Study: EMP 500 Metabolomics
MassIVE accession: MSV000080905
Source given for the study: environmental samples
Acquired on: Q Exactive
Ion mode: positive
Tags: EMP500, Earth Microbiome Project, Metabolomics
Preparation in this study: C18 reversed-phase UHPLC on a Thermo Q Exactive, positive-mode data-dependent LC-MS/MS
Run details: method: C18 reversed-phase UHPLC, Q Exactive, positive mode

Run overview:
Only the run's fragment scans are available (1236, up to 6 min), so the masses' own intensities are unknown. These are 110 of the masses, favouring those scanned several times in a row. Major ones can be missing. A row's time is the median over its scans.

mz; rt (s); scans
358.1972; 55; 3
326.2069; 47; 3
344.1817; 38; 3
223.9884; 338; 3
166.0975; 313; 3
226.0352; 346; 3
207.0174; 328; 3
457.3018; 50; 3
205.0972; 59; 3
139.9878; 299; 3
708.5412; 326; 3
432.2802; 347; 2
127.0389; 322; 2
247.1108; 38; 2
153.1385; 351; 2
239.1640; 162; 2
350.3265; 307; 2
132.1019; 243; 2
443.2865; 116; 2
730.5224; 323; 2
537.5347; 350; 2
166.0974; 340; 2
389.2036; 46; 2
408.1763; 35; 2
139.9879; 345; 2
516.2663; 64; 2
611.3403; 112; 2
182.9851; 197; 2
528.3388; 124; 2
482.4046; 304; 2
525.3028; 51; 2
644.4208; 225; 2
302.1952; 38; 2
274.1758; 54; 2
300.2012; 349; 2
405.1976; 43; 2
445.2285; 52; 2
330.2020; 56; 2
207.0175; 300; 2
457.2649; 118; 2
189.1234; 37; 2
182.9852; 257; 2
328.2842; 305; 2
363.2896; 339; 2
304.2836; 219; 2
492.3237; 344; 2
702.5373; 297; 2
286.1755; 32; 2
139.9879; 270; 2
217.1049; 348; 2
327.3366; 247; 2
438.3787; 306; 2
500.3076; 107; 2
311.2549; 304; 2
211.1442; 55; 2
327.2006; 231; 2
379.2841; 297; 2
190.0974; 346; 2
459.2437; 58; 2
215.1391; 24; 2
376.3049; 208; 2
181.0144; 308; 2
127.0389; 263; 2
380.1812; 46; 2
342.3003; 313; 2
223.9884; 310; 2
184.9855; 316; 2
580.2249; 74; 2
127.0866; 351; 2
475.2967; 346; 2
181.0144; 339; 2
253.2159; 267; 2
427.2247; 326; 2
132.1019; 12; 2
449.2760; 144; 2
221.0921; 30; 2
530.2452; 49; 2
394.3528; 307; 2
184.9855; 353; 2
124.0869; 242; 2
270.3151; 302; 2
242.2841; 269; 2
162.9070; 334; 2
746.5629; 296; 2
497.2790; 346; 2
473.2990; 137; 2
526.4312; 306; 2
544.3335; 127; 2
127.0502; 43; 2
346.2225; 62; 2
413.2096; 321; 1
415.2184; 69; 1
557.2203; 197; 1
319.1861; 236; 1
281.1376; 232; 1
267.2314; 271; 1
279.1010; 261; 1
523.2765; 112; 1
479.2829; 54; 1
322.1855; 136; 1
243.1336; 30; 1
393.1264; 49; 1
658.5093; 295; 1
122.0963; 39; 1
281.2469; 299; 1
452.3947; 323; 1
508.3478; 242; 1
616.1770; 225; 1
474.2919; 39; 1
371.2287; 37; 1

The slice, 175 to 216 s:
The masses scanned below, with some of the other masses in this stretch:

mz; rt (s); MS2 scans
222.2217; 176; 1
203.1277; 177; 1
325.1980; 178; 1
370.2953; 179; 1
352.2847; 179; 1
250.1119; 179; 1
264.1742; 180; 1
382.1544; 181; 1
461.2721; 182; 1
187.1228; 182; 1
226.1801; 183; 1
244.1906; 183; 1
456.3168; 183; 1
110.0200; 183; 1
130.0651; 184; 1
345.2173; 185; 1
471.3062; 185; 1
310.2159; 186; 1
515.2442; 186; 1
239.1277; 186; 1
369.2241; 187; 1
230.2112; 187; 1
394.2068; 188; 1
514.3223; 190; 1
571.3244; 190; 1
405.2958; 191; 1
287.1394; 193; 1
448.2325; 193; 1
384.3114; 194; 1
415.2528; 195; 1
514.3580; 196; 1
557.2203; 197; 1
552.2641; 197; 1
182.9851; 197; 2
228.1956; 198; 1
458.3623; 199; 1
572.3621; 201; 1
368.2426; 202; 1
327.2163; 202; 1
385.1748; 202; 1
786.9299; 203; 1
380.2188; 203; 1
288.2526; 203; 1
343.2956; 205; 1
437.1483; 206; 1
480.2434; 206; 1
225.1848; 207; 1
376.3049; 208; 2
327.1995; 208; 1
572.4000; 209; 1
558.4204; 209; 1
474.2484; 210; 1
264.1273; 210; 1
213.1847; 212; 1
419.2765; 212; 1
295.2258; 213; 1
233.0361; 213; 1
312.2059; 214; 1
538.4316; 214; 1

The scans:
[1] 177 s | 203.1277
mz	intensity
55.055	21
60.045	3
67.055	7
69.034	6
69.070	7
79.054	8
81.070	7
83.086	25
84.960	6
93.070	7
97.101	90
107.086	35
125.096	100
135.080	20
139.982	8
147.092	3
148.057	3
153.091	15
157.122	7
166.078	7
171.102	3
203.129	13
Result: C10H19O4+; most likely C10H18O4 as [M+H]+. No structure assigned.
Fragment ions: m/z 55.055 C4H7+ | m/z 67.055 C5H7+ | m/z 69.034 C4H5O+ | m/z 69.070 C5H9+ | m/z 79.054 C6H7+ | m/z 81.070 C6H9+ | m/z 83.086 C6H11+ | m/z 93.070 C7H9+ | m/z 97.101 C7H13+ | m/z 107.086 C8H11+ | m/z 125.096 C8H13O+ (C2H6O3 lost) | m/z 135.080 C9H11O+ | m/z 153.091 C9H13O2+ | m/z 157.122 C9H17O2+ (CH2O2 lost) | m/z 203.129 precursor
Ranked candidates for C10H18O4 [M+H]+: COC(=O)CCCCCCCC(=O)O 55% | Sebacic acid, O=C(O)CCCCCCCCC(=O)O 9% | something else 36%

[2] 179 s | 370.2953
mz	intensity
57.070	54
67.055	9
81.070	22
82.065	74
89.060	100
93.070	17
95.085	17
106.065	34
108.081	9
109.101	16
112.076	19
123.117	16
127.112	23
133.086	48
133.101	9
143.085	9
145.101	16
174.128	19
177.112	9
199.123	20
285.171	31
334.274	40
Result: Ion formula C21H40NO4+; adduct and structure open.
Fragment ions: m/z 57.070 C4H9+ | m/z 67.055 C5H7+ | m/z 81.070 C6H9+ | m/z 82.065 C5H8N+ | m/z 93.070 C7H9+ | m/z 95.085 C7H11+ | m/z 106.065 C7H8N+ | m/z 108.081 C7H10N+ | m/z 109.101 C8H13+ | m/z 112.076 C6H10NO+ | m/z 123.117 C9H15+ | m/z 127.112 C8H15O+ | m/z 133.101 C10H13+ | m/z 143.085 C11H11+ | m/z 145.101 C11H13+ | m/z 174.128 C12H16N+ | m/z 334.274 C21H36NO2+ (2 H2O lost)

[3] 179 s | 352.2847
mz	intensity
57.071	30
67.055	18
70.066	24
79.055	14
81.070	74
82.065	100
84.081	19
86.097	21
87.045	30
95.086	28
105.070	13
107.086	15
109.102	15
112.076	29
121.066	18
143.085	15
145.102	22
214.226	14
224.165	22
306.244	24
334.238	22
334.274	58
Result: Ion formula C21H38NO3+; adduct and structure open.
Fragment ions: m/z 57.071 C4H9+ | m/z 67.055 C5H7+ | m/z 70.066 C4H8N+ | m/z 79.055 C6H7+ | m/z 81.070 C6H9+ | m/z 82.065 C5H8N+ | m/z 84.081 C5H10N+ | m/z 86.097 C5H12N+ | m/z 87.045 C4H7O2+ | m/z 95.086 C7H11+ | m/z 105.070 C8H9+ | m/z 107.086 C8H11+ | m/z 109.102 C8H13+ | m/z 112.076 C6H10NO+ | m/z 121.066 C8H9O+ | m/z 143.085 C11H11+ | m/z 145.102 C11H13+ | m/z 224.165 C13H22NO2+ | m/z 306.244 C19H32NO2+ (C2H6O lost) | m/z 334.274 C21H36NO2+ (H2O lost)

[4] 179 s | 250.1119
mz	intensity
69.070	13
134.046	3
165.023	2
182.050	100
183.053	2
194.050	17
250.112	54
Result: Ion formula C11H16N5S+; adduct and structure open.
Fragment ions: m/z 69.070 C5H9+ | m/z 182.050 C6H8N5S+ (C5H8 lost) | m/z 194.050 C7H8N5S+ (C4H8 lost) | m/z 250.112 precursor

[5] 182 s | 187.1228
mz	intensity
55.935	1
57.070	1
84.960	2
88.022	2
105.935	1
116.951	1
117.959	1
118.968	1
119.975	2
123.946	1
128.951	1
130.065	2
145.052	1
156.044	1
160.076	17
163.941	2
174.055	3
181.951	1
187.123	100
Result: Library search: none. No formula scored well. Small ions: 130.065 C9H8N+, 57.070 C4H9+.

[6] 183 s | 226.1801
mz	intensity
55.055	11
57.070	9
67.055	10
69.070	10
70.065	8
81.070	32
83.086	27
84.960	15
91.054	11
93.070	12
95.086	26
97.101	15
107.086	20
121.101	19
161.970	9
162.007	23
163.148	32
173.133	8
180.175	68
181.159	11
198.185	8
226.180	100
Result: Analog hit: FA 13:1;O2 | [M+H-H2O]+ | delta -0.9840 | +HN -O. Ion formula C13H24NO2+. The link is tentative.
Fragment ions: m/z 55.055 C4H7+ | m/z 57.070 C4H9+ | m/z 67.055 C5H7+ | m/z 69.070 C5H9+ | m/z 70.065 C4H8N+ | m/z 81.070 C6H9+ | m/z 83.086 C6H11+ | m/z 93.070 C7H9+ | m/z 95.086 C7H11+ | m/z 97.101 C7H13+ | m/z 107.086 C8H11+ | m/z 121.101 C9H13+ | m/z 163.148 C12H19+ (CH5NO2 lost) | m/z 180.175 C12H22N+ (CH2O2 lost) | m/z 181.159 C12H21O+ (CH3NO lost) | m/z 226.180 precursor

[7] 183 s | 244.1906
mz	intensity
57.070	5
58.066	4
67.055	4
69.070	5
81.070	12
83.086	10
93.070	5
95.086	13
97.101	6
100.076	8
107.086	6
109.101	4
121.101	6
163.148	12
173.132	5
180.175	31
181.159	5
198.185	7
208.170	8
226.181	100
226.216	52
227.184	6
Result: C13H26NO3+; most likely C13H25NO3 as [M+H]+. No structure assigned.
Fragment ions: m/z 57.070 C4H9+ | m/z 67.055 C5H7+ | m/z 69.070 C5H9+ | m/z 81.070 C6H9+ | m/z 83.086 C6H11+ | m/z 93.070 C7H9+ | m/z 95.086 C7H11+ | m/z 97.101 C7H13+ | m/z 100.076 C5H10NO+ | m/z 107.086 C8H11+ | m/z 109.101 C8H13+ | m/z 121.101 C9H13+ | m/z 163.148 C12H19+ | m/z 173.132 C13H17+ | m/z 180.175 C12H22N+ (CH2O2 + H2O lost) | m/z 181.159 C12H21O+ (CH5NO2 lost) | m/z 198.185 C12H24NO+ (CH2O2 lost) | m/z 208.170 C13H22NO+ (2 H2O lost) | m/z 226.181 C13H24NO2+ (H2O lost)
Ranked candidates for C13H25NO3 [M+H]+: 13-amino-13-oxotridecanoic acid, NC(=O)CCCCCCCCCCCC(=O)O (in silico) 9% | N-Undecanoylglycine, CCCCCCCCCCC(=O)NCC(=O)O 5% | something else 86%

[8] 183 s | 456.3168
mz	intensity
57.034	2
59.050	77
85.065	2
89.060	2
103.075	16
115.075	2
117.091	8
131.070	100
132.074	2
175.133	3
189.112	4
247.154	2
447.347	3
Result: C21H46NO9+; most likely C21H42O9 as [M+NH4]+. No structure assigned.
Fragment ions: m/z 59.050 C3H7O+ | m/z 103.075 C5H11O2+ | m/z 117.091 C6H13O2+ | m/z 131.070 C6H11O3+ | m/z 189.112 C9H17O4+
Ranked candidates for C21H42O9 [M+NH4]+: CC(O)COC(C)COC(C)COC(C)COC(C)COC(C)COC(C)C(=O)O (in silico) 15% | CC(O)COC(C)COC(C)COC(C)COC(C)COC(C)COCCC(=O)O 5% | something else 80%

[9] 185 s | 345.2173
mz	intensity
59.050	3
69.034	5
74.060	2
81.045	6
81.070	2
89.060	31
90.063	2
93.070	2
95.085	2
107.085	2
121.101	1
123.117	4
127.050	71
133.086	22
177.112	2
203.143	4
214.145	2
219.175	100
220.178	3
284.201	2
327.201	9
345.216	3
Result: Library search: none. No formula scored well. Small ions: 133.086 C6H13O3+, 127.050 C5H7N2O2+, 89.060 C4H9O2+, 81.045 C4H5N2+, 69.034 C4H5O+. Often a marker: 133.086 (polyethylene glycol unit), 89.060 (polyethylene glycol unit); isomers are possible.

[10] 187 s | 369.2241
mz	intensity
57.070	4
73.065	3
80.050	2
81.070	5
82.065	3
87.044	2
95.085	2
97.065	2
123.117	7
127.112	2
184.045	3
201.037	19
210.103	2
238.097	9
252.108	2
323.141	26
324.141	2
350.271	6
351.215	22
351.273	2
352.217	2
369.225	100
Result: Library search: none. No formula scored well. Losses from the precursor: H2O to 351.215. Small ions: 123.117 C9H15+, 97.065 C6H9O+, 95.085 C7H11+, 87.044 C4H7O2+, 82.065 C5H8N+, 81.070 C6H9+, 80.050 C5H6N+, 73.065 C4H9O+, 57.070 C4H9+.

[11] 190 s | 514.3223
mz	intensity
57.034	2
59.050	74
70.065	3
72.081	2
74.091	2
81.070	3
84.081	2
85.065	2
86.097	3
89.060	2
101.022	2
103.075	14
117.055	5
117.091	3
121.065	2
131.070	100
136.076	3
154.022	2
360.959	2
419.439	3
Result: C23H48NO11+; most likely C23H44O11 as [M+NH4]+. No structure assigned.
Fragment ions: m/z 59.050 C3H7O+ | m/z 103.075 C5H11O2+ | m/z 117.055 C5H9O3+ | m/z 131.070 C6H11O3+

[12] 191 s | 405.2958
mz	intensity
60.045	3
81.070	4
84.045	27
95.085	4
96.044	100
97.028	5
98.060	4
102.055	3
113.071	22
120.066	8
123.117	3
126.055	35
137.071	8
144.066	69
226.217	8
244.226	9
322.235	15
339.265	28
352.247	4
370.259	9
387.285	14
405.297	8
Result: C20H41N2O6+; most likely C20H40N2O6 as [M+H]+. No structure assigned.
Fragment ions: m/z 84.045 C4H6NO+ | m/z 96.044 C5H6NO+ | m/z 97.028 C5H5O2+ | m/z 113.071 C5H9N2O+ | m/z 120.066 C4H10NO3+ | m/z 126.055 C6H8NO2+ | m/z 137.071 C7H9N2O+ | m/z 144.066 C6H10NO3+ | m/z 226.217 C14H28NO+ | m/z 244.226 C14H30NO2+ | m/z 339.265 C19H35N2O3+ | m/z 370.259 C20H36NO5+ (H2O + NH3 lost) | m/z 387.285 C20H39N2O5+ (H2O lost) | m/z 405.297 precursor

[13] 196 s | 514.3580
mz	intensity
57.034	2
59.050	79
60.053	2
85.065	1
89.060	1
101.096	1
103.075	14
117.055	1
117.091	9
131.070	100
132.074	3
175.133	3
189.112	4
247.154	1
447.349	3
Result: C24H52NO10+; most likely C24H48O10 as [M+NH4]+. No structure assigned.
Fragment ions: m/z 59.050 C3H7O+ | m/z 103.075 C5H11O2+ | m/z 117.091 C6H13O2+ | m/z 131.070 C6H11O3+
Ranked candidates for C24H48O10 [M+NH4]+: CC(O)COC(C)COC(C)COC(C)COC(C)COC(C)COC(C)COC(C)C(=O)O (in silico) 16% | CC(O)COC(C)COC(C)COC(C)C(=O)OC(C)COC(C)COC(C)COC(C)CO 8% | CC(O)COC(C)COC(C)COC(C)COC(C)COC(C)COC(C)COCCC(=O)O 4% | something else 72%

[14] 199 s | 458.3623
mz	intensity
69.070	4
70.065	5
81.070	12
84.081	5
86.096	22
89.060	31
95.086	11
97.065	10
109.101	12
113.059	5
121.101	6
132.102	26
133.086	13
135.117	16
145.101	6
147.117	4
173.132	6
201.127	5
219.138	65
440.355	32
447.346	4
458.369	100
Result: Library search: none. No formula scored well. Small ions: 173.132 C13H17+, 147.117 C11H15+, 145.101 C11H13+, 135.117 C10H15+, 133.086 C6H13O3+, 132.102 C6H14NO2+, 121.101 C9H13+, 109.101 C8H13+, 97.065 C6H9O+, 95.086 C7H11+, 89.060 C4H9O2+, 86.096 C5H12N+, 84.081 C5H10N+, 81.070 C6H9+, 70.065 C4H8N+, 69.070 C5H9+. Often a marker: 133.086 (polyethylene glycol unit), 89.060 (polyethylene glycol unit), 86.096 (leucine or isoleucine immonium); isomers are possible.

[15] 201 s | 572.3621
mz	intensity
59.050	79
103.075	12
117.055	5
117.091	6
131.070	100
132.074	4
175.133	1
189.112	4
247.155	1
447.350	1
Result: C26H54NO12+; most likely C26H50O12 as [M+NH4]+. No structure assigned.
Fragment ions: m/z 59.050 C3H7O+ | m/z 103.075 C5H11O2+ | m/z 117.055 C5H9O3+ | m/z 117.091 C6H13O2+ | m/z 131.070 C6H11O3+ | m/z 189.112 C9H17O4+

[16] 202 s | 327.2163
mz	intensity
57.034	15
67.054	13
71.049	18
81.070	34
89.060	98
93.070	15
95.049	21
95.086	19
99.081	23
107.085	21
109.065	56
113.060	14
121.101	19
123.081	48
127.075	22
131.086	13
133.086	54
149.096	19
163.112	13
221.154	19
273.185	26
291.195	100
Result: Ion formula C18H31O5+; adduct and structure open. Another ion of the same compound would help confirm this.
Fragment ions: m/z 57.034 C3H5O+ | m/z 67.054 C5H7+ | m/z 71.049 C4H7O+ | m/z 81.070 C6H9+ | m/z 93.070 C7H9+ | m/z 95.049 C6H7O+ | m/z 95.086 C7H11+ | m/z 99.081 C6H11O+ | m/z 107.085 C8H11+ | m/z 109.065 C7H9O+ | m/z 113.060 C6H9O2+ | m/z 121.101 C9H13+ | m/z 123.081 C8H11O+ | m/z 127.075 C7H11O2+ | m/z 131.086 C10H11+ | m/z 149.096 C10H13O+ | m/z 163.112 C11H15O+ | m/z 221.154 C14H21O2+ | m/z 273.185 C18H25O2+ (3 H2O lost) | m/z 291.195 C18H27O3+ (2 H2O lost)

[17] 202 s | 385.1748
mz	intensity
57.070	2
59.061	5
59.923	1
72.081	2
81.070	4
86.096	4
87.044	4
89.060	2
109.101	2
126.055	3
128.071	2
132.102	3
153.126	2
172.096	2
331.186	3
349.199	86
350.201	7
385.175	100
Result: C18H31ClNaO5+; most likely C18H31ClO5 as [M+Na]+. No structure assigned.
Fragment ions: m/z 81.070 C6H9+ | m/z 87.044 C4H7O2+ | m/z 349.199 C18H30NaO5+ (HCl lost) | m/z 385.175 precursor

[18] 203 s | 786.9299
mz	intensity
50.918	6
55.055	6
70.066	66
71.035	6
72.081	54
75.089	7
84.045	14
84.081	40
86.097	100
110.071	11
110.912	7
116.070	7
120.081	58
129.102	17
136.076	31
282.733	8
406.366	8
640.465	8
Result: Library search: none. No formula scored well. Small ions: 136.076 C8H10NO+, 129.102 C6H13N2O+, 120.081 C8H10N+, 116.070 C5H10NO2+, 86.097 C5H12N+, 84.081 C5H10N+, 84.045 C4H6NO+, 72.081 C4H10N+, 70.066 C4H8N+, 55.055 C4H7+. Often a marker: 136.076 (tyrosine immonium), 120.081 (phenylalanine immonium), 86.097 (leucine or isoleucine immonium); isomers are possible.

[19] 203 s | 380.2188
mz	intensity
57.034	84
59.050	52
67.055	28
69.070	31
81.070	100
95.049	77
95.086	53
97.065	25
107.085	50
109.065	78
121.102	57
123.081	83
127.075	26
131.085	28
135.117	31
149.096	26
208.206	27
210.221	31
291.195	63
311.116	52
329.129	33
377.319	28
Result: Elutes with scan 17, and together they fit one molecule, C18H31ClO5, as [M+Na]+ there and [M+NH4]+ here. That would make the ion C18H35ClNO5+.
Fragment ions: m/z 57.034 C3H5O+ | m/z 59.050 C3H7O+ | m/z 67.055 C5H7+ | m/z 69.070 C5H9+ | m/z 81.070 C6H9+ | m/z 95.049 C6H7O+ | m/z 95.086 C7H11+ | m/z 97.065 C6H9O+ | m/z 107.085 C8H11+ | m/z 109.065 C7H9O+ | m/z 121.102 C9H13+ | m/z 123.081 C8H11O+ | m/z 127.075 C7H11O2+ | m/z 131.085 C10H11+ | m/z 135.117 C10H15+ | m/z 149.096 C10H13O+ | m/z 208.206 C14H26N+ | m/z 210.221 C14H28N+

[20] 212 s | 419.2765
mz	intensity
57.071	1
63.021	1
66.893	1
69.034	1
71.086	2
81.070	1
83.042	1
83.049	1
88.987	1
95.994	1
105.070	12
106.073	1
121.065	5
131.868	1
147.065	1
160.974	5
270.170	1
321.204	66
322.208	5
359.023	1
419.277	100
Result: Best ion formula, uncertain: C23H40NaO5+.
Fragment ions: m/z 105.070 C8H9+ | m/z 121.065 C8H9O+ | m/z 321.204 C17H30NaO4+ (C6H10O lost) | m/z 419.277 precursor

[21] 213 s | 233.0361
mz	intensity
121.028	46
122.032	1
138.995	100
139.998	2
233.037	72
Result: C13H10ClO2+; most likely C13H9ClO2 as [M+H]+. No structure assigned.
Fragment ions: m/z 121.028 C7H5O2+ | m/z 138.995 C7H4ClO+ (C6H6O lost) | m/z 233.037 precursor
Ranked candidates for C13H9ClO2 [M+H]+: 4-Chloro-4'-hydroxybenzophenone, O=C(c1ccc(O)cc1)c1ccc(Cl)cc1 12% | something else 88%

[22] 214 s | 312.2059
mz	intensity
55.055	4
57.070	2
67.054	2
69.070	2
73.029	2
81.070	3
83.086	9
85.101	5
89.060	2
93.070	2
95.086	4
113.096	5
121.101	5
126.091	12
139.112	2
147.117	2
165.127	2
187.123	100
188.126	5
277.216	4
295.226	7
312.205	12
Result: Ion formula C19H26N3O+; adduct and structure open.
Fragment ions: m/z 83.086 C6H11+ | m/z 85.101 C6H13+ | m/z 95.086 C7H11+ | m/z 113.096 C7H13O+ | m/z 121.101 C9H13+ | m/z 126.091 C7H12NO+ | m/z 187.123 C12H15N2+ | m/z 312.205 precursor

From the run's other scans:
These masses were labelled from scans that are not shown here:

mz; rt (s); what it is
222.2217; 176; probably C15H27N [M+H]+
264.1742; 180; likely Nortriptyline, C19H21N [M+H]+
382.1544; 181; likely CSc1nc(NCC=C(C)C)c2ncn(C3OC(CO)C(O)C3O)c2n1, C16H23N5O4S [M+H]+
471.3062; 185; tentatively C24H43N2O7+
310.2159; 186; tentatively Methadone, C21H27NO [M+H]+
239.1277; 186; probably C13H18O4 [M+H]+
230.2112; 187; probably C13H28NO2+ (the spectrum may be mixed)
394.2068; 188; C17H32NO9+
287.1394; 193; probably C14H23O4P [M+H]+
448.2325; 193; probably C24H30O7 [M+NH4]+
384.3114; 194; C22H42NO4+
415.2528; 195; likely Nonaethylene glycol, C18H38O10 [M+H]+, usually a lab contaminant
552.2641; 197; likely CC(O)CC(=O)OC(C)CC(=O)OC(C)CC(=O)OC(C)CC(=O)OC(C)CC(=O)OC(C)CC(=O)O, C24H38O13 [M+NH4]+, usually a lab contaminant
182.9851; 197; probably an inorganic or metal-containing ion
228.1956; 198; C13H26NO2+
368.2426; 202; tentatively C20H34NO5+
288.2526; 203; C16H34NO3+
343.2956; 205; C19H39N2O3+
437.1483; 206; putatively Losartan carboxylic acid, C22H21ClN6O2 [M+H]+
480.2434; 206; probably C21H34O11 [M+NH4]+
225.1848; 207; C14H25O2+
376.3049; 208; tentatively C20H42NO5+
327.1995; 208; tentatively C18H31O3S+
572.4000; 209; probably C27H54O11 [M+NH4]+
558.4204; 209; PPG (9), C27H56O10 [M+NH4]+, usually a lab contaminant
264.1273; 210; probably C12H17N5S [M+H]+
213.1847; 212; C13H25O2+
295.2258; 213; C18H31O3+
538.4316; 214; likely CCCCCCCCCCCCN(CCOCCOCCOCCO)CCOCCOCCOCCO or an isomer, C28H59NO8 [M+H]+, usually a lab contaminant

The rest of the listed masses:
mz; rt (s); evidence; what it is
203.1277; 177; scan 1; probably C10H18O4 [M+H]+
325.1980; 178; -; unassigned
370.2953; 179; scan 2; C21H40NO4+
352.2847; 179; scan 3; C21H38NO3+
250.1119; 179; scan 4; C11H16N5S+
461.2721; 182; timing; probably [M+Na]+ of the molecule that gives 456.3168 (C21H42O9)
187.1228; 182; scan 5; unassigned
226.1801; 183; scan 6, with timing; probably [M+H-H2O]+ of the molecule that gives 244.1906 (C13H25NO3)
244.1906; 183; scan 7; probably C13H25NO3 [M+H]+
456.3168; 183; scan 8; probably C21H42O9 [M+NH4]+
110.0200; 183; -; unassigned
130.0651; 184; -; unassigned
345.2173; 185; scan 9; unassigned
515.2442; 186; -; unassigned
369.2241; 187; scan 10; unassigned
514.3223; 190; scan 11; probably C23H44O11 [M+NH4]+
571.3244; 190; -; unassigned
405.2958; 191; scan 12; probably C20H40N2O6 [M+H]+
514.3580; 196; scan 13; probably C24H48O10 [M+NH4]+
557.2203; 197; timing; probably [M+Na]+ of the molecule that gives 552.2641 (C24H38O13), usually a lab contaminant
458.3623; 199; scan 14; unassigned
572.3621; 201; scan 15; probably C26H50O12 [M+NH4]+
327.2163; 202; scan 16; probably C18H31O5+
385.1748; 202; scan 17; probably C18H31ClO5 [M+Na]+
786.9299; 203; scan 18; unassigned
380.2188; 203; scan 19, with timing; probably [M+NH4]+ of the molecule that gives 385.1748 (C18H31ClO5)
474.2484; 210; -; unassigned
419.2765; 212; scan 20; tentatively C23H40NaO5+
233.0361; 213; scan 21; probably C13H9ClO2 [M+H]+
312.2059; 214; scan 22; C19H26N3O+

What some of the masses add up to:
- At 183 s, 2 masses probably come from one molecule, C13H25NO3: 244.1906 [M+H]+ and 226.1801 [M+H-H2O]+.
- At 183 s, 2 masses probably come from one molecule, C21H42O9: 456.3168 [M+NH4]+ and 461.2721 [M+Na]+.
- At 197 s, 2 masses probably come from one molecule, likely CC(O)CC(=O)OC(C)CC(=O)OC(C)CC(=O)OC(C)CC(=O)OC(C)CC(=O)OC(C)CC(=O)O (C24H38O13), usually a lab contaminant: 552.2641 [M+NH4]+ and 557.2203 [M+Na]+.
- At 202 s, 2 masses probably come from one molecule, C18H31ClO5: 385.1748 [M+Na]+ and 380.2188 [M+NH4]+.